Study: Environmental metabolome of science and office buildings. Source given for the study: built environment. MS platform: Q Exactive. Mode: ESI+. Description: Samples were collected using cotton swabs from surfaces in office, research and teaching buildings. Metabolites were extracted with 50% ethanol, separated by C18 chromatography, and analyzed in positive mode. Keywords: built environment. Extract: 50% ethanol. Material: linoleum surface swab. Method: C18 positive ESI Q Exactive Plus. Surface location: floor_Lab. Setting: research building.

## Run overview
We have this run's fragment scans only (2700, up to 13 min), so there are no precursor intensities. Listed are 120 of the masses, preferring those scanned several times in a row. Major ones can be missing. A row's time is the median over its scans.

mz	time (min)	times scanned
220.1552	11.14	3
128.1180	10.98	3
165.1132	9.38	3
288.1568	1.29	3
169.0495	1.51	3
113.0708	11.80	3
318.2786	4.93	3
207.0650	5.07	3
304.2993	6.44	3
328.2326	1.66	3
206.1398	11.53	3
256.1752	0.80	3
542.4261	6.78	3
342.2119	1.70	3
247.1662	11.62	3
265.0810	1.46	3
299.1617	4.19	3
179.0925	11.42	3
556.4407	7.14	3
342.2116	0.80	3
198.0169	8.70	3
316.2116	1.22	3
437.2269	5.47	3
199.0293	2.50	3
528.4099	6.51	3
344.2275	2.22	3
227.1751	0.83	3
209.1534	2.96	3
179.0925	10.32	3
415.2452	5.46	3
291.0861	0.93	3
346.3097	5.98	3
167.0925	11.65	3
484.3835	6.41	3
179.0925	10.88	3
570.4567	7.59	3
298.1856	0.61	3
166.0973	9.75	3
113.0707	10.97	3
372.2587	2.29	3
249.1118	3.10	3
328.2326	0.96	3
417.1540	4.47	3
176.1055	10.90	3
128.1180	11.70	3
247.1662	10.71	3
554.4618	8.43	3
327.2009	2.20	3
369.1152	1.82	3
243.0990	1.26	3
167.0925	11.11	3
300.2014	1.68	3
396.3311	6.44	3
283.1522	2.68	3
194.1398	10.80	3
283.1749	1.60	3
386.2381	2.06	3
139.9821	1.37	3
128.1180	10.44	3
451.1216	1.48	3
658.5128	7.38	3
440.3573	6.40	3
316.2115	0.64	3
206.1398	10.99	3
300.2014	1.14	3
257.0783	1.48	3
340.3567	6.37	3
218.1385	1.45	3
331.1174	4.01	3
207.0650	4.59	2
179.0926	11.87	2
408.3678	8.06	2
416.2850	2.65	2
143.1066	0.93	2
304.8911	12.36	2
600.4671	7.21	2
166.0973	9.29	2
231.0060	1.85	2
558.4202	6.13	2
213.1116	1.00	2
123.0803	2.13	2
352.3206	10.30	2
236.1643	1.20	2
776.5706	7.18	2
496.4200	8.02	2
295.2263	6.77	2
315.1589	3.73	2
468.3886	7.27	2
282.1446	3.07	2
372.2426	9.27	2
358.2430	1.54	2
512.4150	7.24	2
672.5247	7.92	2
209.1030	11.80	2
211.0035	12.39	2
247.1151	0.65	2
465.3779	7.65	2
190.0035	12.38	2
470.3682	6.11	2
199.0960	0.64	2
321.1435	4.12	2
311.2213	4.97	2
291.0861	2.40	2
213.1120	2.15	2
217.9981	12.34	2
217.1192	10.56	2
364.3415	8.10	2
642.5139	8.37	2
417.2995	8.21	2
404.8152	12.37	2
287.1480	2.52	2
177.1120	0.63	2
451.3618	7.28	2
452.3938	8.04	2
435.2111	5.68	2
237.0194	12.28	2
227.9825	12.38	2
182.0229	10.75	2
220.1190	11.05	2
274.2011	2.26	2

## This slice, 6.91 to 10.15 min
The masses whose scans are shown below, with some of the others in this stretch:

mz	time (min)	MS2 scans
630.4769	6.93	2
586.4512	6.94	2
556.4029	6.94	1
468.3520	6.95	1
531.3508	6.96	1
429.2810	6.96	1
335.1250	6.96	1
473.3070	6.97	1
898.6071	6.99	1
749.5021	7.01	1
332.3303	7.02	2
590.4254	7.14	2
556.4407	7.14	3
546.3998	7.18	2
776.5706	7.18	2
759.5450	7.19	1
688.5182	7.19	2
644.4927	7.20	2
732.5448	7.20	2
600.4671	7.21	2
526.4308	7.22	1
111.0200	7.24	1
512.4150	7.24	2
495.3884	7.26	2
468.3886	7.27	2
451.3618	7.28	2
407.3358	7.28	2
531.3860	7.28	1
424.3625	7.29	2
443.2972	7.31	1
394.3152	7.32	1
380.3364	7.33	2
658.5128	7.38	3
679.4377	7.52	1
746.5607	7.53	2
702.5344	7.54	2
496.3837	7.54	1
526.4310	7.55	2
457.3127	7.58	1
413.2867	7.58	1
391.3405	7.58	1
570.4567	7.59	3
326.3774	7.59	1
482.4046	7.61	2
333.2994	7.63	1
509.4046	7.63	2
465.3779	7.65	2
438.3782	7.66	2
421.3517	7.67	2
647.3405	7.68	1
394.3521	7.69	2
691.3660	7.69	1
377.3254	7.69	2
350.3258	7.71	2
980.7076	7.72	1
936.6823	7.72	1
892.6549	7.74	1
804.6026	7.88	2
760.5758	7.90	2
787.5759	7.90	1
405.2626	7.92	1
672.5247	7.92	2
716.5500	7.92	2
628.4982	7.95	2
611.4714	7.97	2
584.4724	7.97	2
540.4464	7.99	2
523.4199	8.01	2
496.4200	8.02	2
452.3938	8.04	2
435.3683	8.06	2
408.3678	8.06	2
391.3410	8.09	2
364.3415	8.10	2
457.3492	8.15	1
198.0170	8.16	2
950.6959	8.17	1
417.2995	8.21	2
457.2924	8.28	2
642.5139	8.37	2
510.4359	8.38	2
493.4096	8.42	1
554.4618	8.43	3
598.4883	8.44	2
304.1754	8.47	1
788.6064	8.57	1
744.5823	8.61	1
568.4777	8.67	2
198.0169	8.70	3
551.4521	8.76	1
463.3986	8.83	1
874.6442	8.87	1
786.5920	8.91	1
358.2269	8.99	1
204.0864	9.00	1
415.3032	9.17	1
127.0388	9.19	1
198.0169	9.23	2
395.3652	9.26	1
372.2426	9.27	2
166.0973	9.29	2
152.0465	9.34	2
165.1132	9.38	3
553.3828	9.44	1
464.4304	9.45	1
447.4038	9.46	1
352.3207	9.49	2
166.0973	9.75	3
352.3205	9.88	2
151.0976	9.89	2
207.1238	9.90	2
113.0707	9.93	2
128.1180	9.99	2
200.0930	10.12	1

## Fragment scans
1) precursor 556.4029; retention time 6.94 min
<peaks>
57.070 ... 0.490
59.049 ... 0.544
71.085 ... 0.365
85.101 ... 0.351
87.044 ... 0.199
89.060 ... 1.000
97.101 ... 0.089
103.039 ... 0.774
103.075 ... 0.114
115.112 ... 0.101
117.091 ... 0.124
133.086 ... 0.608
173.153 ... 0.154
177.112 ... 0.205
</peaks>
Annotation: C27H58NO10+; most likely C27H54O10 as [M+NH4]+. No structure assigned. A better scan would help confirm this.
Fragment ions:
57.070 = C4H9+
59.049 = C3H7O+
71.085 = C5H11+
85.101 = C6H13+
87.044 = C4H7O2+
89.060 = C4H9O2+
97.101 = C7H13+
103.039 = C4H7O3+
103.075 = C5H11O2+
115.112 = C7H15O+
117.091 = C6H13O2+
133.086 = C6H13O3+
173.153 = C10H21O2+
177.112 = C8H17O4+

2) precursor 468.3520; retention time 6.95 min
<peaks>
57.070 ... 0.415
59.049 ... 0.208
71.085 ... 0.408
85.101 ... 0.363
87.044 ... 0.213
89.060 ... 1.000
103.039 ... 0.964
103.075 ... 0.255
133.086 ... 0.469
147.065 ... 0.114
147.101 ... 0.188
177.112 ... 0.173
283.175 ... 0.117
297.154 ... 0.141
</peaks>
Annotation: Tentatively CCCCCCCCCCCOCCOCCOCCOCCOCCOCC(=O)O or a related isomer (C23H46O8, [M+NH4]+).
Fragment ions:
57.070 = C4H9+
59.049 = C3H7O+
71.085 = C5H11+
85.101 = C6H13+
87.044 = C4H7O2+
89.060 = C4H9O2+
103.039 = C4H7O3+
103.075 = C5H11O2+
133.086 = C6H13O3+
147.065 = C6H11O4+
147.101 = C7H15O3+
177.112 = C8H17O4+
283.175 = C12H27O7+
297.154 = C12H25O8+

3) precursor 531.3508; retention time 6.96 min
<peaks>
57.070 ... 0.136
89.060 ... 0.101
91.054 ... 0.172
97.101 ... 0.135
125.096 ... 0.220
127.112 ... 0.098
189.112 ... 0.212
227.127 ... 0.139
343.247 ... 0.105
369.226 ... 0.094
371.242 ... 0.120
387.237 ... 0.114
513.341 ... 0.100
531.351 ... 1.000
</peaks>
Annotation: Best ion formula, uncertain: C28H51O9+.
Fragment ions:
57.070 = C4H9+
89.060 = C4H9O2+
91.054 = C7H7+
97.101 = C7H13+
125.096 = C8H13O+
127.112 = C8H15O+
189.112 = C9H17O4+
227.127 = C12H19O4+
343.247 = C19H35O5+
369.226 = C20H33O6+
371.242 = C20H35O6+
387.237 = C20H35O7+
513.341 = C28H49O8+ (loss of H2O)
531.351 = precursor

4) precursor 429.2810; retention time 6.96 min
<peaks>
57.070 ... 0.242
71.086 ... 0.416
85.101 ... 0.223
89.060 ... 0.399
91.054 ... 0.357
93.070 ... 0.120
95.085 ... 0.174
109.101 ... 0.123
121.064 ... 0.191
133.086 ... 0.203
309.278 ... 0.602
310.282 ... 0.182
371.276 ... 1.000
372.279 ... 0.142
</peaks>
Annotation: Small ions: 133.086 C6H13O3+, 121.064 C8H9O+, 109.101 C8H13+, 95.085 C7H11+, 93.070 C7H9+, 91.054 C7H7+, 89.060 C4H9O2+, 85.101 C6H13+, 71.086 C5H11+, 57.070 C4H9+. Commonly read as 133.086 (polyethylene glycol unit), 91.054 (benzyl or tropylium), 89.060 (polyethylene glycol unit), though other structures fit.

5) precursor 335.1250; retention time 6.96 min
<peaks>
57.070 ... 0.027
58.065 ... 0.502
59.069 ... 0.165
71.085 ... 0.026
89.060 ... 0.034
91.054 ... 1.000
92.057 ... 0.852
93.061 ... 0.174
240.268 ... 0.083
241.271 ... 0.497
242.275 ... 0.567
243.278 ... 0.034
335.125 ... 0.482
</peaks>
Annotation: Composition C19H20NaO4+; not identified further. This ion alone may not settle the call.

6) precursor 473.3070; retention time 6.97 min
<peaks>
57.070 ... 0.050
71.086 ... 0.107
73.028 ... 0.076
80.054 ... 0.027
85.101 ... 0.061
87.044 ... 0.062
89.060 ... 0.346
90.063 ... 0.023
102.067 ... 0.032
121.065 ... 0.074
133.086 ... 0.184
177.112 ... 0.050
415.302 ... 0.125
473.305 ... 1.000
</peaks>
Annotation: Elutes with scan 2, and together they fit one molecule, C23H46O8, as [M+NH4]+ there and [M+Na]+ here. That would make the ion C23H46NaO8+.
Fragment ions:
57.070 = C4H9+
71.086 = C5H11+
73.028 = C3H5O2+
85.101 = C6H13+
87.044 = C4H7O2+
89.060 = C4H9O2+
121.065 = C8H9O+
133.086 = C6H13O3+
177.112 = C8H17O4+
415.302 = C21H44NaO6+ (loss of C2H2O2)
473.305 = precursor

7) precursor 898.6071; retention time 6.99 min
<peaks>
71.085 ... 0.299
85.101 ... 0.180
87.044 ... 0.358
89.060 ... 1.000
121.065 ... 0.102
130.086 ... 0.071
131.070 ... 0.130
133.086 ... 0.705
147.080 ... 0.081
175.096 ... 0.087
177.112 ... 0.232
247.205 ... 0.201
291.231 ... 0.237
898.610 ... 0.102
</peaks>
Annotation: Tentatively CCCCCCCCCc1ccc(OCCOCCOCCOCCOCCOCCOCCOCCOCCOCCOCCOCCOCCOCCOCCO)cc1 or a related isomer (C45H84O16, [M+NH4]+).
Possible structures for C45H84O16 [M+NH4]+ (probability):
CCCCCCCCCc1ccc(OCCOCCOCCOCCOCCOCCOCCOCCOCCOCCOCCOCCOCCOCCOCCO)cc1: 0.39
CCC(C)CCC(CC)c1ccc(OCCOCCOCCOCCOCCOCCOCCOCCOCCOCCOCCOCCOCCOCCOCCO)cc1: 0.04
something else: 0.57
Fragment ions:
71.085 = C5H11+
85.101 = C6H13+
87.044 = C4H7O2+
89.060 = C4H9O2+
121.065 = C8H9O+
131.070 = C6H11O3+
133.086 = C6H13O3+
147.080 = C10H11O+
175.096 = C8H15O4+
177.112 = C8H17O4+
247.205 = C17H27O+
291.231 = C19H31O2+
898.610 = precursor

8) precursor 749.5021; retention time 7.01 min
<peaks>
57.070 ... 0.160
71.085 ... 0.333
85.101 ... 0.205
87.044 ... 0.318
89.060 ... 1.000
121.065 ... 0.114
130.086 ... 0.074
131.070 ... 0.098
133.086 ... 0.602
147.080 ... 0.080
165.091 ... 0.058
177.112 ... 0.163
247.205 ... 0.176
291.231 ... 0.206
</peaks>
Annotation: Tentatively CCCCCCCCCc1ccc(OCCOCCOCCOCCOCCOCCOCCOCCOCCOCCOCCOCCO)cc1 or a related isomer (C39H72O13, [M+H]+).
Possible structures for C39H72O13 [M+H]+ (probability):
CCCCCCCCCc1ccc(OCCOCCOCCOCCOCCOCCOCCOCCOCCOCCOCCOCCO)cc1: 0.38
something else: 0.62
Fragment ions:
57.070 = C4H9+
71.085 = C5H11+
85.101 = C6H13+
87.044 = C4H7O2+
89.060 = C4H9O2+
121.065 = C8H9O+
131.070 = C6H11O3+
133.086 = C6H13O3+
147.080 = C10H11O+
165.091 = C10H13O2+
177.112 = C8H17O4+
247.205 = C17H27O+
291.231 = C19H31O2+

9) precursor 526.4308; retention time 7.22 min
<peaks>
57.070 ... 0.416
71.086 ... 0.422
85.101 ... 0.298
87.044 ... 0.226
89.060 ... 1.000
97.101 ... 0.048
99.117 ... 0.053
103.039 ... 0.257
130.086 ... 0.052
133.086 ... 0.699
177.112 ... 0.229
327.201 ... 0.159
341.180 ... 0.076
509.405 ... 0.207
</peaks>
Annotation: Tentatively CCCCCCCCCCCCCOCCOCCOCCOCCOCCOCCOCCO or a related isomer (C27H56O8, [M+NH4]+). Likely class: Organooxygen compounds.
Fragment ions:
57.070 = C4H9+
71.086 = C5H11+
85.101 = C6H13+
87.044 = C4H7O2+
97.101 = C7H13+
99.117 = C7H15+
103.039 = C4H7O3+
327.201 = C14H31O8+
509.405 = C27H57O8+ (loss of NH3)

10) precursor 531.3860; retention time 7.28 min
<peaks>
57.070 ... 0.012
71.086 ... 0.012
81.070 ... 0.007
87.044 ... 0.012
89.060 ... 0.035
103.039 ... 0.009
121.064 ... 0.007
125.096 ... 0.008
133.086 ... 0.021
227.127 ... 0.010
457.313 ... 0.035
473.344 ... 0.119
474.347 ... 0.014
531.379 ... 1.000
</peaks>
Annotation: Appears at about the same time as scan 9, and the two masses fit one molecule, C27H56O8, as [M+NH4]+ there and [M+Na]+ here. Going by this scan only: Small ions: 133.086 C6H13O3+, 125.096 C8H13O+, 121.064 C8H9O+, 103.039 C4H7O3+, 89.060 C4H9O2+, 87.044 C4H7O2+, 81.070 C6H9+, 71.086 C5H11+, 57.070 C4H9+. Commonly read as 133.086 (polyethylene glycol unit), 89.060 (polyethylene glycol unit), though other structures fit.

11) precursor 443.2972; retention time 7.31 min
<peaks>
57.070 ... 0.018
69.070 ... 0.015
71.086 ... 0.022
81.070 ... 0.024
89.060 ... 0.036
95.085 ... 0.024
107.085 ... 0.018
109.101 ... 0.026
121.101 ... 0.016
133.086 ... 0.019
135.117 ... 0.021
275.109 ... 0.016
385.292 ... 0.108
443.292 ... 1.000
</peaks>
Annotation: Ranked ion formulas (unconfirmed): C22H44NaO7+, score 0.08. Small ions: 135.117 C10H15+, 133.086 C6H13O3+, 121.101 C9H13+, 109.101 C8H13+, 107.085 C8H11+, 95.085 C7H11+, 89.060 C4H9O2+, 81.070 C6H9+, 71.086 C5H11+, 69.070 C5H9+, 57.070 C4H9+. Commonly read as 133.086 (polyethylene glycol unit), 89.060 (polyethylene glycol unit), though other structures fit.

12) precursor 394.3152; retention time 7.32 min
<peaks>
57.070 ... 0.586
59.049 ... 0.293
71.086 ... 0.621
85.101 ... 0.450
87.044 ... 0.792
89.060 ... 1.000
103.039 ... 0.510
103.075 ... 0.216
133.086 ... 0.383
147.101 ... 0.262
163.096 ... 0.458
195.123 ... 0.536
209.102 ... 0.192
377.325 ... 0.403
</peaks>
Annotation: C20H44NO6+; most likely C20H40O6 as [M+NH4]+. No structure assigned.
Possible structures for C20H40O6 [M+NH4]+ (probability):
2-[2-[2-(2-dodecoxyethoxy)ethoxy]ethoxy]acetic acid, CCCCCCCCCCCCOCCOCCOCCOCC(=O)O: 0.37
something else: 0.63
Fragment ions:
57.070 = C4H9+
59.049 = C3H7O+
71.086 = C5H11+
85.101 = C6H13+
87.044 = C4H7O2+
89.060 = C4H9O2+
103.039 = C4H7O3+
103.075 = C5H11O2+
133.086 = C6H13O3+
147.101 = C7H15O3+
163.096 = C7H15O4+
195.123 = C8H19O5+
209.102 = C8H17O6+

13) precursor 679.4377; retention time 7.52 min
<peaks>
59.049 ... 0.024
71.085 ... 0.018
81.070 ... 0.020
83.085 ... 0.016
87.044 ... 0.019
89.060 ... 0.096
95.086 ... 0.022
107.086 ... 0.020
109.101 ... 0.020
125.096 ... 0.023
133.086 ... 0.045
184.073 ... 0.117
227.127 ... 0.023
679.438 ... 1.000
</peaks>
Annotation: Small ions: 133.086 C6H13O3+, 125.096 C8H13O+, 109.101 C8H13+, 107.086 C8H11+, 95.086 C7H11+, 89.060 C4H9O2+, 87.044 C4H7O2+, 83.085 C6H11+, 81.070 C6H9+, 71.085 C5H11+, 59.049 C3H7O+. Commonly read as 133.086 (polyethylene glycol unit), 89.060 (polyethylene glycol unit), though other structures fit.

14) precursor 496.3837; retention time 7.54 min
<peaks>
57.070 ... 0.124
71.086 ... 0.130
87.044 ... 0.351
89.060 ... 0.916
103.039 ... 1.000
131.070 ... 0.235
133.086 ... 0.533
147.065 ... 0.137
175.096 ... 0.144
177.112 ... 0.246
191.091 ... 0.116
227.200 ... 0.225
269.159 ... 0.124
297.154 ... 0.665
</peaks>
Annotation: Tentatively CCCCCCCCCCCCCOCCOCCOCCOCCOCCOCC(=O)O or a related isomer (C25H50O8, [M+NH4]+).
Fragment ions:
57.070 = C4H9+
71.086 = C5H11+
87.044 = C4H7O2+
89.060 = C4H9O2+
103.039 = C4H7O3+
131.070 = C6H11O3+
133.086 = C6H13O3+
147.065 = C6H11O4+
175.096 = C8H15O4+
177.112 = C8H17O4+
191.091 = C8H15O5+
227.200 = C14H27O2+
269.159 = C11H25O7+
297.154 = C12H25O8+

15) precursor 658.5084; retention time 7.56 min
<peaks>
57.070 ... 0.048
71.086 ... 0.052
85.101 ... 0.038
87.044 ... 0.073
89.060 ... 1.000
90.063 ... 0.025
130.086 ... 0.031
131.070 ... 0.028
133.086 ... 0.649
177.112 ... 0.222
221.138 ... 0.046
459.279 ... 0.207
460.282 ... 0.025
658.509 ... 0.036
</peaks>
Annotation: C33H72NO11+; most likely C33H68O11 as [M+NH4]+. No structure assigned.
Possible structures for C33H68O11 [M+NH4]+ (probability):
C13-Alcohol-10-ethoxylate, CCCCCCCCCCCCCOCCOCCOCCOCCOCCOCCOCCOCCOCCOCCO: 0.23
CCCCCCCCCCCC(C)OCCOCCOCCOCCOCCOCCOCCOCCOCCOCCO: 0.20
CC(C)CCCCCCCCCCOCCOCCOCCOCCOCCOCCOCCOCCOCCOCCO: 0.05
something else: 0.52
Fragment ions:
57.070 = C4H9+
71.086 = C5H11+
87.044 = C4H7O2+
89.060 = C4H9O2+
133.086 = C6H13O3+
177.112 = C8H17O4+
221.138 = C10H21O5+
459.279 = C20H43O11+
658.509 = precursor

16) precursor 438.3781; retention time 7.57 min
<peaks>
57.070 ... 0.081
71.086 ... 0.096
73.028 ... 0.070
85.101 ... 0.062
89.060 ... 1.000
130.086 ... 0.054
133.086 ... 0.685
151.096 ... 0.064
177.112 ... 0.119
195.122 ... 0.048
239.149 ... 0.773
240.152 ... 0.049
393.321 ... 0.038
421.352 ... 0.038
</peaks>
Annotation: C23H52NO6+; most likely C23H48O6 as [M+NH4]+. No structure assigned.
Possible structures for C23H48O6 [M+NH4]+ (probability):
2-[2-[2-[2-(2-tridecoxyethoxy)ethoxy]ethoxy]ethoxy]ethanol, CCCCCCCCCCCCCOCCOCCOCCOCCOCCO: 0.20
CCCCCCCCCCCC(C)OCCOCCOCCOCCOCCO (in silico): 0.11
something else: 0.69
Fragment ions:
57.070 = C4H9+
71.086 = C5H11+
73.028 = C3H5O2+
85.101 = C6H13+
151.096 = C6H15O4+
195.122 = C8H19O5+
239.149 = C10H23O6+

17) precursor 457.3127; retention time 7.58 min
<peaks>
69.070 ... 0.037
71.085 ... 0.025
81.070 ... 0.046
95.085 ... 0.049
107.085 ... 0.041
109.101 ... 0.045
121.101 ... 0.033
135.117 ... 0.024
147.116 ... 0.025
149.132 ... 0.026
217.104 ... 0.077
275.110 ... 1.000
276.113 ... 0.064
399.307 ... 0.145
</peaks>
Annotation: Unassigned.

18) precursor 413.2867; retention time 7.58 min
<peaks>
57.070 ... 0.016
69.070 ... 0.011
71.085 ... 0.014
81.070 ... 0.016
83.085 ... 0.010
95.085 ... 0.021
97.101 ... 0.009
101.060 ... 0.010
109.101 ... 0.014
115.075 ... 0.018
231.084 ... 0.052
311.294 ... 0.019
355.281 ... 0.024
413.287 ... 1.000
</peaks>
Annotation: Best ion formula, uncertain: C21H42NaO6+.
Fragment ions:
57.070 = C4H9+
69.070 = C5H9+
71.085 = C5H11+
81.070 = C6H9+
83.085 = C6H11+
95.085 = C7H11+
97.101 = C7H13+
101.060 = C5H9O2+
109.101 = C8H13+
115.075 = C6H11O2+
231.084 = C8H16NaO6+
311.294 = C20H39O2+
355.281 = C19H40NaO4+ (loss of C2H2O2)
413.287 = precursor

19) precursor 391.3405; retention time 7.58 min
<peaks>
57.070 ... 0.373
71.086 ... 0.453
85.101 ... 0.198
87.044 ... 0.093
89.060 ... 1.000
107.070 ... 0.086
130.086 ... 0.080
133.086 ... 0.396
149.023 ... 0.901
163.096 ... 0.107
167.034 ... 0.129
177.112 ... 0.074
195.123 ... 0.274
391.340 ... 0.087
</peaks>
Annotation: Tentatively 2-[2-[2-(2-tetradecoxyethoxy)ethoxy]ethoxy]ethanol, CCCCCCCCCCCCCCOCCOCCOCCOCCO or a related isomer (C22H46O5, [M+H]+).
Fragment ions:
57.070 = C4H9+
71.086 = C5H11+
85.101 = C6H13+
87.044 = C4H7O2+
107.070 = C4H11O3+
163.096 = C7H15O4+
195.123 = C8H19O5+
391.340 = precursor

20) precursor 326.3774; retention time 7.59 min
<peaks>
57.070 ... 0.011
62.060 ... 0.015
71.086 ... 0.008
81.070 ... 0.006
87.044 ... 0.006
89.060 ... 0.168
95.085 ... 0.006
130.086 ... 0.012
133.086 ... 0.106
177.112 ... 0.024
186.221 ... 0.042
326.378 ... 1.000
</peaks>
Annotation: Composition C22H48N+; not identified further.

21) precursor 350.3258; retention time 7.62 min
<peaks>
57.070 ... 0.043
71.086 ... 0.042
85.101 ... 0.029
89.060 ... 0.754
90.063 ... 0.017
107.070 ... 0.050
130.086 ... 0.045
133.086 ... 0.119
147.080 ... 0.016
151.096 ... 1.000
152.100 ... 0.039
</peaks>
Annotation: Tentatively 2-[2-(2-tridecoxyethoxy)ethoxy]ethanol, CCCCCCCCCCCCCOCCOCCOCCO or a related isomer (C19H40O4, [M+NH4]+).
Fragment ions:
57.070 = C4H9+
71.086 = C5H11+
107.070 = C4H11O3+
151.096 = C6H15O4+

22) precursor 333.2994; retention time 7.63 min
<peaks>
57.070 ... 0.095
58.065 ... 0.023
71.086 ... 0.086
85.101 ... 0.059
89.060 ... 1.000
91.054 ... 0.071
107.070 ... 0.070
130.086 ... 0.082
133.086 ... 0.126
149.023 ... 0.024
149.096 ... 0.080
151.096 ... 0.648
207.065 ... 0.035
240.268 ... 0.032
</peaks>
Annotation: Elutes with scan 21, and the two masses fit one molecule, C19H40O4, as [M+NH4]+ there and [M+H]+ here. Tentatively 2-[2-(2-tridecoxyethoxy)ethoxy]ethanol, CCCCCCCCCCCCCOCCOCCOCCO or a related isomer (C19H40O4, [M+H]+).
Fragment ions:
57.070 = C4H9+
71.086 = C5H11+
85.101 = C6H13+
91.054 = C7H7+
107.070 = C4H11O3+
151.096 = C6H15O4+

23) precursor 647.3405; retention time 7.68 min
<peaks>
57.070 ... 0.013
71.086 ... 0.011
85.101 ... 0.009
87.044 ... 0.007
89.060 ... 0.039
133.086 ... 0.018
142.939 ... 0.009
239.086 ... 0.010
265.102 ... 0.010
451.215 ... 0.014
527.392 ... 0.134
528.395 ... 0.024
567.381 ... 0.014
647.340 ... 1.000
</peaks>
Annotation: Small ions: 133.086 C6H13O3+, 89.060 C4H9O2+, 87.044 C4H7O2+, 85.101 C6H13+, 71.086 C5H11+, 57.070 C4H9+. Commonly read as 89.060 (polyethylene glycol unit), though other structures fit.

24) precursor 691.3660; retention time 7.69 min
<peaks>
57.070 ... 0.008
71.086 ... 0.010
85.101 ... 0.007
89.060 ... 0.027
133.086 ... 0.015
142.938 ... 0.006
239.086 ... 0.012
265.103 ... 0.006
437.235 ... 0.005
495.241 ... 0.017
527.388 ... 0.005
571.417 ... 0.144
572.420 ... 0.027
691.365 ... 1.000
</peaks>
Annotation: Small ions: 133.086 C6H13O3+, 89.060 C4H9O2+, 71.086 C5H11+, 57.070 C4H9+. Commonly read as 89.060 (polyethylene glycol unit), though other structures fit.

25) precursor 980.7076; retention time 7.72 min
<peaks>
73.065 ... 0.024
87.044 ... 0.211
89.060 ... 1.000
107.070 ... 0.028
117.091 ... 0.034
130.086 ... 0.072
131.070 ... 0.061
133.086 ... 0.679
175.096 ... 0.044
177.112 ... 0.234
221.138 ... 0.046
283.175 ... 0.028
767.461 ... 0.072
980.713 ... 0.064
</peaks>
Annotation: Tentatively CCCCCCCCCCCCCCOCCOCCOCCOCCOCCOCCOCCOCCOCCOCCOCCOCCOCCOCCOCCOCCOCCO or a related isomer (C48H98O18, [M+NH4]+).
Possible structures for C48H98O18 [M+NH4]+ (probability):
CCCCCCCCCCCCCCOCCOCCOCCOCCOCCOCCOCCOCCOCCOCCOCCOCCOCCOCCOCCOCCOCCO: 0.30
something else: 0.70
Fragment ions:
87.044 = C4H7O2+
89.060 = C4H9O2+
131.070 = C6H11O3+
133.086 = C6H13O3+
175.096 = C8H15O4+
177.112 = C8H17O4+
221.138 = C10H21O5+
767.461 = C34H71O18+
980.713 = precursor

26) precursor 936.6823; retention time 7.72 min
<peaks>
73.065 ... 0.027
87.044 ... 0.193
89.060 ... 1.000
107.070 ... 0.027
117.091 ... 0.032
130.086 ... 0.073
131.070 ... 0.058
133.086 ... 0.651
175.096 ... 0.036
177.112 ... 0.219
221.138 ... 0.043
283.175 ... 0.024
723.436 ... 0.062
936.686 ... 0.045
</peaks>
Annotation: Tentatively CCCCCCCCCCCCCCOCCOCCOCCOCCOCCOCCOCCOCCOCCOCCOCCOCCOCCOCCOCCOCCO or a related isomer (C46H94O17, [M+NH4]+). Likely class: Organooxygen compounds.
Possible structures for C46H94O17 [M+NH4]+ (probability):
CCCCCCCCCCCCCCOCCOCCOCCOCCOCCOCCOCCOCCOCCOCCOCCOCCOCCOCCOCCOCCO: 0.41
something else: 0.59
Fragment ions:
87.044 = C4H7O2+
89.060 = C4H9O2+
131.070 = C6H11O3+
133.086 = C6H13O3+
177.112 = C8H17O4+
221.138 = C10H21O5+
723.436 = C32H67O17+
936.686 = precursor

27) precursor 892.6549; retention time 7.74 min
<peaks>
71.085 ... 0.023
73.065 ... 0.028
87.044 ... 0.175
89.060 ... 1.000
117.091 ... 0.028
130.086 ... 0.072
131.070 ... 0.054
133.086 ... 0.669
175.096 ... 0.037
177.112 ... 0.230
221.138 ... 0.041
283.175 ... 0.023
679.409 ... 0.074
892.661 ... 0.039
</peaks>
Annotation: Tentatively CCCCCCCCCCCCCCOCCOCCOCCOCCOCCOCCOCCOCCOCCOCCOCCOCCOCCOCCOCCO or a related isomer (C44H90O16, [M+NH4]+).
Possible structures for C44H90O16 [M+NH4]+ (probability):
CCCCCCCCCCCCCCOCCOCCOCCOCCOCCOCCOCCOCCOCCOCCOCCOCCOCCOCCOCCO: 0.33
something else: 0.67
Fragment ions:
87.044 = C4H7O2+
89.060 = C4H9O2+
131.070 = C6H11O3+
133.086 = C6H13O3+
177.112 = C8H17O4+
221.138 = C10H21O5+
679.409 = C30H63O16+
892.661 = precursor

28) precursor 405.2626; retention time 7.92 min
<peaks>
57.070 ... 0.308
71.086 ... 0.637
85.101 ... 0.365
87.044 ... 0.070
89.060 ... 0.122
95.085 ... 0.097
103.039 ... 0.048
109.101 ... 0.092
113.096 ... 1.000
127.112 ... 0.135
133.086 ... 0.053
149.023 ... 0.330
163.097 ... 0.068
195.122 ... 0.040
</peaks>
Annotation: Best ion formula, uncertain: C24H37O5+.
Fragment ions:
57.070 = C4H9+
71.086 = C5H11+
85.101 = C6H13+
87.044 = C4H7O2+
95.085 = C7H11+
103.039 = C4H7O3+
109.101 = C8H13+
113.096 = C7H13O+
127.112 = C8H15O+
149.023 = C8H5O3+
163.097 = C7H15O4+

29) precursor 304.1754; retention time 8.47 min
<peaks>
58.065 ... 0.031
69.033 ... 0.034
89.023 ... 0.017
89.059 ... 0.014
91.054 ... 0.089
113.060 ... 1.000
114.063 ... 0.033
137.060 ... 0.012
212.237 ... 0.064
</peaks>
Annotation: Tentatively C=C(C)C(=O)OCCOCCOCCOC(=O)C(=C)C or a related isomer (C14H22O6, [M+NH4]+).
Possible structures for C14H22O6 [M+NH4]+ (probability):
C=C(C)C(=O)OCCOCCOCCOC(=O)C(=C)C: 0.44
something else: 0.56
Fragment ions:
91.054 = C7H7+
113.060 = C6H9O2+

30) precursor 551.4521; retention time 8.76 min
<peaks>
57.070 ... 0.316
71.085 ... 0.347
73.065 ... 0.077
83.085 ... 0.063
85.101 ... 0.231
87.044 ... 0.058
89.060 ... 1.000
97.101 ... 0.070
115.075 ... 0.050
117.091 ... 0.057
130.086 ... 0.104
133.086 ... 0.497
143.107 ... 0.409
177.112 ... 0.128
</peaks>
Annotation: Composition C30H63O8+; not identified further.
Fragment ions:
57.070 = C4H9+
71.085 = C5H11+
73.065 = C4H9O+
83.085 = C6H11+
85.101 = C6H13+
87.044 = C4H7O2+
97.101 = C7H13+
115.075 = C6H11O2+
117.091 = C6H13O2+
143.107 = C8H15O2+

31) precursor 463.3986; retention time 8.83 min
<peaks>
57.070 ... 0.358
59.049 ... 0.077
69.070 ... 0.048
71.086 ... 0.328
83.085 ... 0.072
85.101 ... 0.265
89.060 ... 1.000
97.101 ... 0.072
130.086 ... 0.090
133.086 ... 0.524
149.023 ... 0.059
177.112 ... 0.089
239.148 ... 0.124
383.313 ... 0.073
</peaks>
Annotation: C26H55O6+; most likely C26H54O6 as [M+H]+. No structure assigned.
Possible structures for C26H54O6 [M+H]+ (probability):
2-[2-[2-[2-(2-hexadecoxyethoxy)ethoxy]ethoxy]ethoxy]ethanol, CCCCCCCCCCCCCCCCOCCOCCOCCOCCOCCO: 0.49
something else: 0.51
Fragment ions:
57.070 = C4H9+
59.049 = C3H7O+
69.070 = C5H9+
71.086 = C5H11+
83.085 = C6H11+
85.101 = C6H13+
97.101 = C7H13+
239.148 = C10H23O6+

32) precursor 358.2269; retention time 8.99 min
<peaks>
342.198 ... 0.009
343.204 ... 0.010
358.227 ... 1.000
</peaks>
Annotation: Composition C24H28N3+; not identified further.
Possible structures for C24H28N3 [M]+ (probability):
CNc1ccc(C(=C2C=CC(=[N+](C)C)C=C2)c2ccc(N(C)C)cc2)cc1: 0.18
something else: 0.82
Fragment ions:
343.204 = C23H25N3+•
358.227 = precursor

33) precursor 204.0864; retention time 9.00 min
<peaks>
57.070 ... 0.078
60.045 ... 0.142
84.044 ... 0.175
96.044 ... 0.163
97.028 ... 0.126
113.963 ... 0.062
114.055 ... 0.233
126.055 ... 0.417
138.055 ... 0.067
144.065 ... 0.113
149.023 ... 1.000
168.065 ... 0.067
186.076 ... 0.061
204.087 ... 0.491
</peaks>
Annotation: Composition C8H14NO5+; not identified further.
Fragment ions:
57.070 = C4H9+
60.045 = C2H6NO+
84.044 = C4H6NO+
96.044 = C5H6NO+
97.028 = C5H5O2+
114.055 = C5H8NO2+ (loss of C3H6O3)
126.055 = C6H8NO2+ (loss of C2H6O3)
138.055 = C7H8NO2+
144.065 = C6H10NO3+ (loss of C2H4O2)
168.065 = C8H10NO3+ (loss of 2 H2O)
186.076 = C8H12NO4+ (loss of H2O)
204.087 = precursor

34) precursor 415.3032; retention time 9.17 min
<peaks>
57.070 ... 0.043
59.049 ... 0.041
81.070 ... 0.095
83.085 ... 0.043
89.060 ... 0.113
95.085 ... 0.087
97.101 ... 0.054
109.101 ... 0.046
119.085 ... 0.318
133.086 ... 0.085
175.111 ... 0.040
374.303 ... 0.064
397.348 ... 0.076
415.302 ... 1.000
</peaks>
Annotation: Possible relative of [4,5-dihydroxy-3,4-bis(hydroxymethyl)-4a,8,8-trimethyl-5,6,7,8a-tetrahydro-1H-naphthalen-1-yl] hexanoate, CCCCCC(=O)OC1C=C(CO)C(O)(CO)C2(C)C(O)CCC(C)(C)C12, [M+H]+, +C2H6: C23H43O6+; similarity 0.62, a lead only. Small ions: 133.086 C6H13O3+, 119.085 C9H11+, 109.101 C8H13+, 97.101 C7H13+, 95.085 C7H11+, 89.060 C4H9O2+, 83.085 C6H11+, 81.070 C6H9+, 59.049 C3H7O+, 57.070 C4H9+. Commonly read as 133.086 (polyethylene glycol unit), 89.060 (polyethylene glycol unit), though other structures fit.

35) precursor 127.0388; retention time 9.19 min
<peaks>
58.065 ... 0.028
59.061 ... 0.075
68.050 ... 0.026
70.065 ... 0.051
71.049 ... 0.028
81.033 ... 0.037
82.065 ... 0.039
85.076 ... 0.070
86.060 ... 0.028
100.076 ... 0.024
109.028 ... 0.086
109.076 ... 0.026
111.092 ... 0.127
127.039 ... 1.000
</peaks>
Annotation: Precursor loses H2O to 109.028, CH2O2 to 81.033. Small ions: 109.028 C6H5O2+, 81.033 C5H5O+, 71.049 C4H7O+.

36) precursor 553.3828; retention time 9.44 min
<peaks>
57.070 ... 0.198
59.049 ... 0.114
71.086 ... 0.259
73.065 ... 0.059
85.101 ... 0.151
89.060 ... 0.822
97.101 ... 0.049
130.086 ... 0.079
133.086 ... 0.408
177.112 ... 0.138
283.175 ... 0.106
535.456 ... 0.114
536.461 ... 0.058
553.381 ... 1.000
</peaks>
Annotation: Ranked ion formulas (unconfirmed): C30H53N2O7+, score 0.09. Small ions: 133.086 C6H13O3+, 130.086 C6H12NO2+, 97.101 C7H13+, 89.060 C4H9O2+, 85.101 C6H13+, 73.065 C4H9O+, 71.086 C5H11+, 59.049 C3H7O+, 57.070 C4H9+. Commonly read as 133.086 (polyethylene glycol unit), 89.060 (polyethylene glycol unit), though other structures fit.

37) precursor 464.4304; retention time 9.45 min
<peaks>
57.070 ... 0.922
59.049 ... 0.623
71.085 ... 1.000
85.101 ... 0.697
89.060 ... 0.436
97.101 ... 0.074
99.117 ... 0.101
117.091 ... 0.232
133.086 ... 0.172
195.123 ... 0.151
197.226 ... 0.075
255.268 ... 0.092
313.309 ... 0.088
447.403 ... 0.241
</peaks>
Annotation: Tentatively 2-[2-[2-(2-octadecoxyethoxy)ethoxy]ethoxy]ethanol, CCCCCCCCCCCCCCCCCCOCCOCCOCCOCCO or a related isomer (C26H54O5, [M+NH4]+). Likely class: Organooxygen compounds.
Possible structures for C26H54O5 [M+NH4]+ (probability):
2-[2-[2-(2-octadecoxyethoxy)ethoxy]ethoxy]ethanol, CCCCCCCCCCCCCCCCCCOCCOCCOCCOCCO: 0.42
something else: 0.58
Fragment ions:
57.070 = C4H9+
59.049 = C3H7O+
71.085 = C5H11+
85.101 = C6H13+
97.101 = C7H13+
99.117 = C7H15+
117.091 = C6H13O2+
195.123 = C8H19O5+
197.226 = C14H29+
255.268 = C17H35O+
447.403 = C26H55O5+ (loss of NH3)

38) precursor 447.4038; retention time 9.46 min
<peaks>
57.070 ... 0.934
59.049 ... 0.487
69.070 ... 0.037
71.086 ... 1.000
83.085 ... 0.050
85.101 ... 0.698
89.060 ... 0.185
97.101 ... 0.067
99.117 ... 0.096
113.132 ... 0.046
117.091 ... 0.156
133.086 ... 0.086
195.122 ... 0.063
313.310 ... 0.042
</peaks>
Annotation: Appears at about the same time as scan 37, and the two masses fit one molecule, C26H54O5, as [M+NH4]+ there and [M+H]+ here. So this ion is probably C26H55O5+.
Possible structures for C26H54O5 [M+H]+ (probability):
CCCCCCCCCCCCCCOCC(C)OCC(C)OCC(C)OCC(C)O (in silico): 0.16
2-[2-[2-(2-octadecoxyethoxy)ethoxy]ethoxy]ethanol, CCCCCCCCCCCCCCCCCCOCCOCCOCCOCCO: 0.05
something else: 0.79
Fragment ions:
57.070 = C4H9+
59.049 = C3H7O+
71.086 = C5H11+
83.085 = C6H11+
85.101 = C6H13+
97.101 = C7H13+
99.117 = C7H15+
113.132 = C8H17+
117.091 = C6H13O2+
195.122 = C8H19O5+
313.310 = C20H41O2+

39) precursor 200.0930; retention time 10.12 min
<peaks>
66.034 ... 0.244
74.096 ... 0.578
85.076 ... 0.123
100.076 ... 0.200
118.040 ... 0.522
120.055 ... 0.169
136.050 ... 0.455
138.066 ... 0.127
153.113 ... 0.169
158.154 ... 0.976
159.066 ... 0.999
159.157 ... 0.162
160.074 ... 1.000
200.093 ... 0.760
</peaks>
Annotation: Best ion formula, uncertain: C10H10N5+.

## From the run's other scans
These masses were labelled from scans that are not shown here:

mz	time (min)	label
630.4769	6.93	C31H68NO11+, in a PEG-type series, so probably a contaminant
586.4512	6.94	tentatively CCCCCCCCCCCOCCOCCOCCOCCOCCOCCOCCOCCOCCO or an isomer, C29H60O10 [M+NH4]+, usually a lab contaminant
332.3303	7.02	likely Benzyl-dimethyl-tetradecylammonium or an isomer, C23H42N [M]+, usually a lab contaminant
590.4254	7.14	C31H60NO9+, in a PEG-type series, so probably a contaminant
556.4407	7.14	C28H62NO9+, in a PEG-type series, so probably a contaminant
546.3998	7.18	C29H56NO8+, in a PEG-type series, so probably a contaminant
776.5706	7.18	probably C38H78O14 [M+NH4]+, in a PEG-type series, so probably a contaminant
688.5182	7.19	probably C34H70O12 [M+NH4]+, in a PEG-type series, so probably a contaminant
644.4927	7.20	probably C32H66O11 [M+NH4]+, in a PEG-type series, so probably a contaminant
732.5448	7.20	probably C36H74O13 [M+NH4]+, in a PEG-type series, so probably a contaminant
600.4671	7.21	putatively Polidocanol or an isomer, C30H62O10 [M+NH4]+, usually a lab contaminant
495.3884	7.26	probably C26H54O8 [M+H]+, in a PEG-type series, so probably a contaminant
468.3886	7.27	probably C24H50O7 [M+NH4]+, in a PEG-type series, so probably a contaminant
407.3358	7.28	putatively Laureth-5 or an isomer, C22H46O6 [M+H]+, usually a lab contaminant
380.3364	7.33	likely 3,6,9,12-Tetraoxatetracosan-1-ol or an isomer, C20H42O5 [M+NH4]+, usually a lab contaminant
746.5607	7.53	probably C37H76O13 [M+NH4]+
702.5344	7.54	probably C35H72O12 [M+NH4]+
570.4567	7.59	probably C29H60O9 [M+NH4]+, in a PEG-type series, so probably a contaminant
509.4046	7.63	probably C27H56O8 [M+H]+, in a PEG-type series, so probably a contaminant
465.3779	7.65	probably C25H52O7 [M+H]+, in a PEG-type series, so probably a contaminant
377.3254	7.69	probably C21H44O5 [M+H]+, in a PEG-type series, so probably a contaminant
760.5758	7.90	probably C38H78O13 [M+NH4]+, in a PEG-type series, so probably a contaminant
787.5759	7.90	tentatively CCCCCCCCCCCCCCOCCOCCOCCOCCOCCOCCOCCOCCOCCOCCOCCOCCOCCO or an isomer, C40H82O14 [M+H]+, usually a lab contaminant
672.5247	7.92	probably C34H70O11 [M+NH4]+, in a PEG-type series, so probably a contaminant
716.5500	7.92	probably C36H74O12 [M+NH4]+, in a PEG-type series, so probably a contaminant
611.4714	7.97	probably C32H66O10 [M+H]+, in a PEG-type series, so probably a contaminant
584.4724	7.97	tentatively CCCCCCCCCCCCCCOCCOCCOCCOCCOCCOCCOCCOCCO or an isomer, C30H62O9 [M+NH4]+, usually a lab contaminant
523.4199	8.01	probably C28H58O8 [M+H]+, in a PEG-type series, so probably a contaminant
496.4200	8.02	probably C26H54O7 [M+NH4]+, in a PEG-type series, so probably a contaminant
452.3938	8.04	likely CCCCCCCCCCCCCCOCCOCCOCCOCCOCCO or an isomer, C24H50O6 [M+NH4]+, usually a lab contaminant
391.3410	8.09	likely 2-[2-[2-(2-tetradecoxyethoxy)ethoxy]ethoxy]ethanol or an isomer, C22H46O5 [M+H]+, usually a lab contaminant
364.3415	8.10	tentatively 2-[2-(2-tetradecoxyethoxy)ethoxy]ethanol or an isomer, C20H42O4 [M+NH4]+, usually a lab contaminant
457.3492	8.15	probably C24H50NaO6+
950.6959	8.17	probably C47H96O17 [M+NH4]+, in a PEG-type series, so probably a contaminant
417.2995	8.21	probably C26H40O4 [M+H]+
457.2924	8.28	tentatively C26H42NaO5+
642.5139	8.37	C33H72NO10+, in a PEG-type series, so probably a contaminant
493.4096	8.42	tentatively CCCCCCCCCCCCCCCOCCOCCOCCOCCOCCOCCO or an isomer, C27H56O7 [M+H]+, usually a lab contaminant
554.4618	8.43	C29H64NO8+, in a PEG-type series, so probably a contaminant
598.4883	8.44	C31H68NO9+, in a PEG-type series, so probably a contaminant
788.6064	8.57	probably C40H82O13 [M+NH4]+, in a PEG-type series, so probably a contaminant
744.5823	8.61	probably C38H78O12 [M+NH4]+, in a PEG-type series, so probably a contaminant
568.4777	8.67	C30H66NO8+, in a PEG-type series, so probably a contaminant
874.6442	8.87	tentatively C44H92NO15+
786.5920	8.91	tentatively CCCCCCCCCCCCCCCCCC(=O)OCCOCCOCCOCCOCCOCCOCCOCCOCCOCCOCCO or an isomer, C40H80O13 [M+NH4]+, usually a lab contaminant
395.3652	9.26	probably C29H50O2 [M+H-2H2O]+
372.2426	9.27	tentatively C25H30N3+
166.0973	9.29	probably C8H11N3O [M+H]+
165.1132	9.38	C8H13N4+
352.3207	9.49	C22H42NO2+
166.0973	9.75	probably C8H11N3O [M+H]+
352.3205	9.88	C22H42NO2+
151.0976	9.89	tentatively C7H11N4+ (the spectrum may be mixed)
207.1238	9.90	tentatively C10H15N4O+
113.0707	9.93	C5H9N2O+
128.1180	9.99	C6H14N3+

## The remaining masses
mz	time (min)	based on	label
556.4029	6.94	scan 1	probably C27H54O10 [M+NH4]+, in a PEG-type series, so probably a contaminant
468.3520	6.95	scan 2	tentatively CCCCCCCCCCCOCCOCCOCCOCCOCCOCC(=O)O or an isomer, C23H46O8 [M+NH4]+, usually a lab contaminant
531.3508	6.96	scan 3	tentatively C28H51O9+
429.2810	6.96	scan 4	no label
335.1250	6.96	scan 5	probably C19H20NaO4+
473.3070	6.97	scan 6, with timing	probably [M+Na]+ of the molecule that gives 468.3520 (tentatively CCCCCCCCCCCOCCOCCOCCOCCOCCOCC(=O)O or an isomer), usually a lab contaminant
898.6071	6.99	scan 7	tentatively CCCCCCCCCc1ccc(OCCOCCOCCOCCOCCOCCOCCOCCOCCOCCOCCOCCOCCOCCOCCO)cc1 or an isomer, C45H84O16 [M+NH4]+, usually a lab contaminant
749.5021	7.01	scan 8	tentatively CCCCCCCCCc1ccc(OCCOCCOCCOCCOCCOCCOCCOCCOCCOCCOCCOCCO)cc1 or an isomer, C39H72O13 [M+H]+, usually a lab contaminant
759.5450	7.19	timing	probably [M+H]+ of the molecule that gives 776.5706 (C38H78O14), in a PEG-type series, so probably a contaminant
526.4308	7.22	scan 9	tentatively CCCCCCCCCCCCCOCCOCCOCCOCCOCCOCCOCCO or an isomer, C27H56O8 [M+NH4]+, usually a lab contaminant
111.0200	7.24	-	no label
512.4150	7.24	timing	probably [M+NH4]+ of the molecule that gives 495.3884 (C26H54O8), in a PEG-type series, so probably a contaminant
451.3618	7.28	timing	probably [M+H]+ of the molecule that gives 468.3886 (C24H50O7), in a PEG-type series, so probably a contaminant
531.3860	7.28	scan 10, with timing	probably [M+Na]+ of the molecule that gives 526.4308 (tentatively CCCCCCCCCCCCCOCCOCCOCCOCCOCCOCCOCCO or an isomer), usually a lab contaminant
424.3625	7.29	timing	probably [M+NH4]+ of the molecule that gives 407.3358 (putatively Laureth-5 or an isomer), usually a lab contaminant
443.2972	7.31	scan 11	no label
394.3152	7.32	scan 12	probably C20H40O6 [M+NH4]+
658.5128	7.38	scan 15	probably C33H68O11 [M+NH4]+
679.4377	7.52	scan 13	no label
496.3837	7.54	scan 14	tentatively CCCCCCCCCCCCCOCCOCCOCCOCCOCCOCC(=O)O or an isomer, C25H50O8 [M+NH4]+, usually a lab contaminant
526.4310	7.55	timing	probably [M+NH4]+ of the molecule that gives 509.4046 (C27H56O8), in a PEG-type series, so probably a contaminant
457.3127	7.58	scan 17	no label
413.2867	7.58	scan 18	tentatively C21H42NaO6+
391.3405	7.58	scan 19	tentatively 2-[2-[2-(2-tetradecoxyethoxy)ethoxy]ethoxy]ethanol or an isomer, C22H46O5 [M+H]+, usually a lab contaminant
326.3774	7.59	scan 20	probably C22H48N+
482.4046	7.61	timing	probably [M+NH4]+ of the molecule that gives 465.3779 (C25H52O7), in a PEG-type series, so probably a contaminant
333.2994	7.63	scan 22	tentatively 2-[2-(2-tridecoxyethoxy)ethoxy]ethanol or an isomer, C19H40O4 [M+H]+, usually a lab contaminant
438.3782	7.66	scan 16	probably C23H48O6 [M+NH4]+, in a PEG-type series, so probably a contaminant
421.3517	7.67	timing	probably [M+H]+ of the molecule that gives 438.3782 (C23H48O6), in a PEG-type series, so probably a contaminant
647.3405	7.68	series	probably an ethoxylated polymer, in a series 44.026 Da apart in neutral mass
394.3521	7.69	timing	probably [M+NH4]+ of the molecule that gives 377.3254 (C21H44O5), in a PEG-type series, so probably a contaminant
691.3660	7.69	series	probably an ethoxylated polymer, in a series 44.026 Da apart in neutral mass
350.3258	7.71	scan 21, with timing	probably [M+NH4]+ of the molecule that gives 333.2994 (tentatively 2-[2-(2-tridecoxyethoxy)ethoxy]ethanol or an isomer), usually a lab contaminant
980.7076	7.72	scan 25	tentatively CCCCCCCCCCCCCCOCCOCCOCCOCCOCCOCCOCCOCCOCCOCCOCCOCCOCCOCCOCCOCCOCCO or an isomer, C48H98O18 [M+NH4]+, usually a lab contaminant
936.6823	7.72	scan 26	tentatively CCCCCCCCCCCCCCOCCOCCOCCOCCOCCOCCOCCOCCOCCOCCOCCOCCOCCOCCOCCOCCO or an isomer, C46H94O17 [M+NH4]+, usually a lab contaminant
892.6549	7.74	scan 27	tentatively CCCCCCCCCCCCCCOCCOCCOCCOCCOCCOCCOCCOCCOCCOCCOCCOCCOCCOCCOCCO or an isomer, C44H90O16 [M+NH4]+, usually a lab contaminant
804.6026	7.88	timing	probably [M+NH4]+ of the molecule that gives 787.5759 (C40H82O14), usually a lab contaminant
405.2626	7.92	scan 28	tentatively C24H37O5+
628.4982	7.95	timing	probably [M+NH4]+ of the molecule that gives 611.4714 (C32H66O10), in a PEG-type series, so probably a contaminant
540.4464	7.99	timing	probably [M+NH4]+ of the molecule that gives 523.4199 (C28H58O8), in a PEG-type series, so probably a contaminant
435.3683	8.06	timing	probably [M+H]+ of the molecule that gives 452.3938 (likely CCCCCCCCCCCCCCOCCOCCOCCOCCOCCO or an isomer), usually a lab contaminant
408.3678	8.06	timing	probably [M+NH4]+ of the molecule that gives 391.3410 (C22H46O5), usually a lab contaminant
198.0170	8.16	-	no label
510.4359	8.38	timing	probably [M+NH4]+ of the molecule that gives 493.4096 (tentatively CCCCCCCCCCCCCCCOCCOCCOCCOCCOCCOCCO or an isomer), usually a lab contaminant
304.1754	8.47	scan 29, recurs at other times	tentatively C=C(C)C(=O)OCCOCCOCCOC(=O)C(=C)C or an isomer, C14H22O6 [M+NH4]+, usually a lab contaminant (perhaps background, or a peak's tail)
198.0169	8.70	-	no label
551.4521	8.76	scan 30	C30H63O8+
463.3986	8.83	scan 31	probably C26H54O6 [M+H]+
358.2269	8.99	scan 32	C24H28N3+
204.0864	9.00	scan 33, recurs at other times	C8H14NO5+ (perhaps background, or a peak's tail)
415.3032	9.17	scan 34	no label
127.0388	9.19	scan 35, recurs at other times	no label (perhaps background, or a peak's tail)
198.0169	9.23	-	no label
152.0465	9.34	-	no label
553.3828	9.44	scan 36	no label
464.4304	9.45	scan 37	tentatively 2-[2-[2-(2-octadecoxyethoxy)ethoxy]ethoxy]ethanol or an isomer, C26H54O5 [M+NH4]+, usually a lab contaminant
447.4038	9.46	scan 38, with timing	probably [M+H]+ of the molecule that gives 464.4304 (C26H54O5), usually a lab contaminant
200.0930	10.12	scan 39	tentatively C10H10N5+

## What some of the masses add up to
- At 6.95 min, 2 masses probably come from one molecule, tentatively CCCCCCCCCCCOCCOCCOCCOCCOCCOCC(=O)O or an isomer (C23H46O8), usually a lab contaminant: 468.3520 [M+NH4]+ and 473.3070 [M+Na]+.
- At 7.18 min, 2 masses probably come from one molecule, C38H78O14, in a PEG-type series, so probably a contaminant: 776.5706 [M+NH4]+ and 759.5450 [M+H]+.
- At 7.22 min, 2 masses probably come from one molecule, tentatively CCCCCCCCCCCCCOCCOCCOCCOCCOCCOCCOCCO or an isomer (C27H56O8), usually a lab contaminant: 526.4308 [M+NH4]+ and 531.3860 [M+Na]+.
- At 7.26 min, 2 masses probably come from one molecule, C26H54O8, in a PEG-type series, so probably a contaminant: 495.3884 [M+H]+ and 512.4150 [M+NH4]+.
- At 7.27 min, 2 masses probably come from one molecule, C24H50O7, in a PEG-type series, so probably a contaminant: 468.3886 [M+NH4]+ and 451.3618 [M+H]+.
- At 7.28 min, 2 masses probably come from one molecule, putatively Laureth-5 or an isomer (C22H46O6), usually a lab contaminant: 407.3358 [M+H]+ and 424.3625 [M+NH4]+.
- At 7.63 min, 2 masses probably come from one molecule, tentatively 2-[2-(2-tridecoxyethoxy)ethoxy]ethanol or an isomer (C19H40O4), usually a lab contaminant: 333.2994 [M+H]+ and 350.3258 [M+NH4]+.
- At 7.63 min, 2 masses probably come from one molecule, C27H56O8, in a PEG-type series, so probably a contaminant: 509.4046 [M+H]+ and 526.4310 [M+NH4]+.
- At 7.65 min, 2 masses probably come from one molecule, C25H52O7, in a PEG-type series, so probably a contaminant: 465.3779 [M+H]+ and 482.4046 [M+NH4]+.
- At 7.66 min, 2 masses probably come from one molecule, C23H48O6, in a PEG-type series, so probably a contaminant: 438.3782 [M+NH4]+ and 421.3517 [M+H]+.
- At 7.69 min, 2 masses probably come from one molecule, C21H44O5, in a PEG-type series, so probably a contaminant: 377.3254 [M+H]+ and 394.3521 [M+NH4]+.
- At 7.90 min, 2 masses probably come from one molecule, tentatively CCCCCCCCCCCCCCOCCOCCOCCOCCOCCOCCOCCOCCOCCOCCOCCOCCOCCO or an isomer (C40H82O14), usually a lab contaminant: 787.5759 [M+H]+ and 804.6026 [M+NH4]+.
- At 7.97 min, 2 masses probably come from one molecule, C32H66O10, in a PEG-type series, so probably a contaminant: 611.4714 [M+H]+ and 628.4982 [M+NH4]+.
- At 8.01 min, 2 masses probably come from one molecule, C28H58O8, in a PEG-type series, so probably a contaminant: 523.4199 [M+H]+ and 540.4464 [M+NH4]+.
- At 8.04 min, 2 masses probably come from one molecule, likely CCCCCCCCCCCCCCOCCOCCOCCOCCOCCO or an isomer (C24H50O6), usually a lab contaminant: 452.3938 [M+NH4]+ and 435.3683 [M+H]+.
- At 8.09 min, 2 masses probably come from one molecule, likely 2-[2-[2-(2-tetradecoxyethoxy)ethoxy]ethoxy]ethanol or an isomer (C22H46O5), usually a lab contaminant: 391.3410 [M+H]+ and 408.3678 [M+NH4]+.
- At 8.42 min, 2 masses probably come from one molecule, tentatively CCCCCCCCCCCCCCCOCCOCCOCCOCCOCCOCCO or an isomer (C27H56O7), usually a lab contaminant: 493.4096 [M+H]+ and 510.4359 [M+NH4]+.
- At 9.45 min, 2 masses probably come from one molecule, tentatively 2-[2-[2-(2-octadecoxyethoxy)ethoxy]ethoxy]ethanol or an isomer (C26H54O5), usually a lab contaminant: 464.4304 [M+NH4]+ and 447.4038 [M+H]+.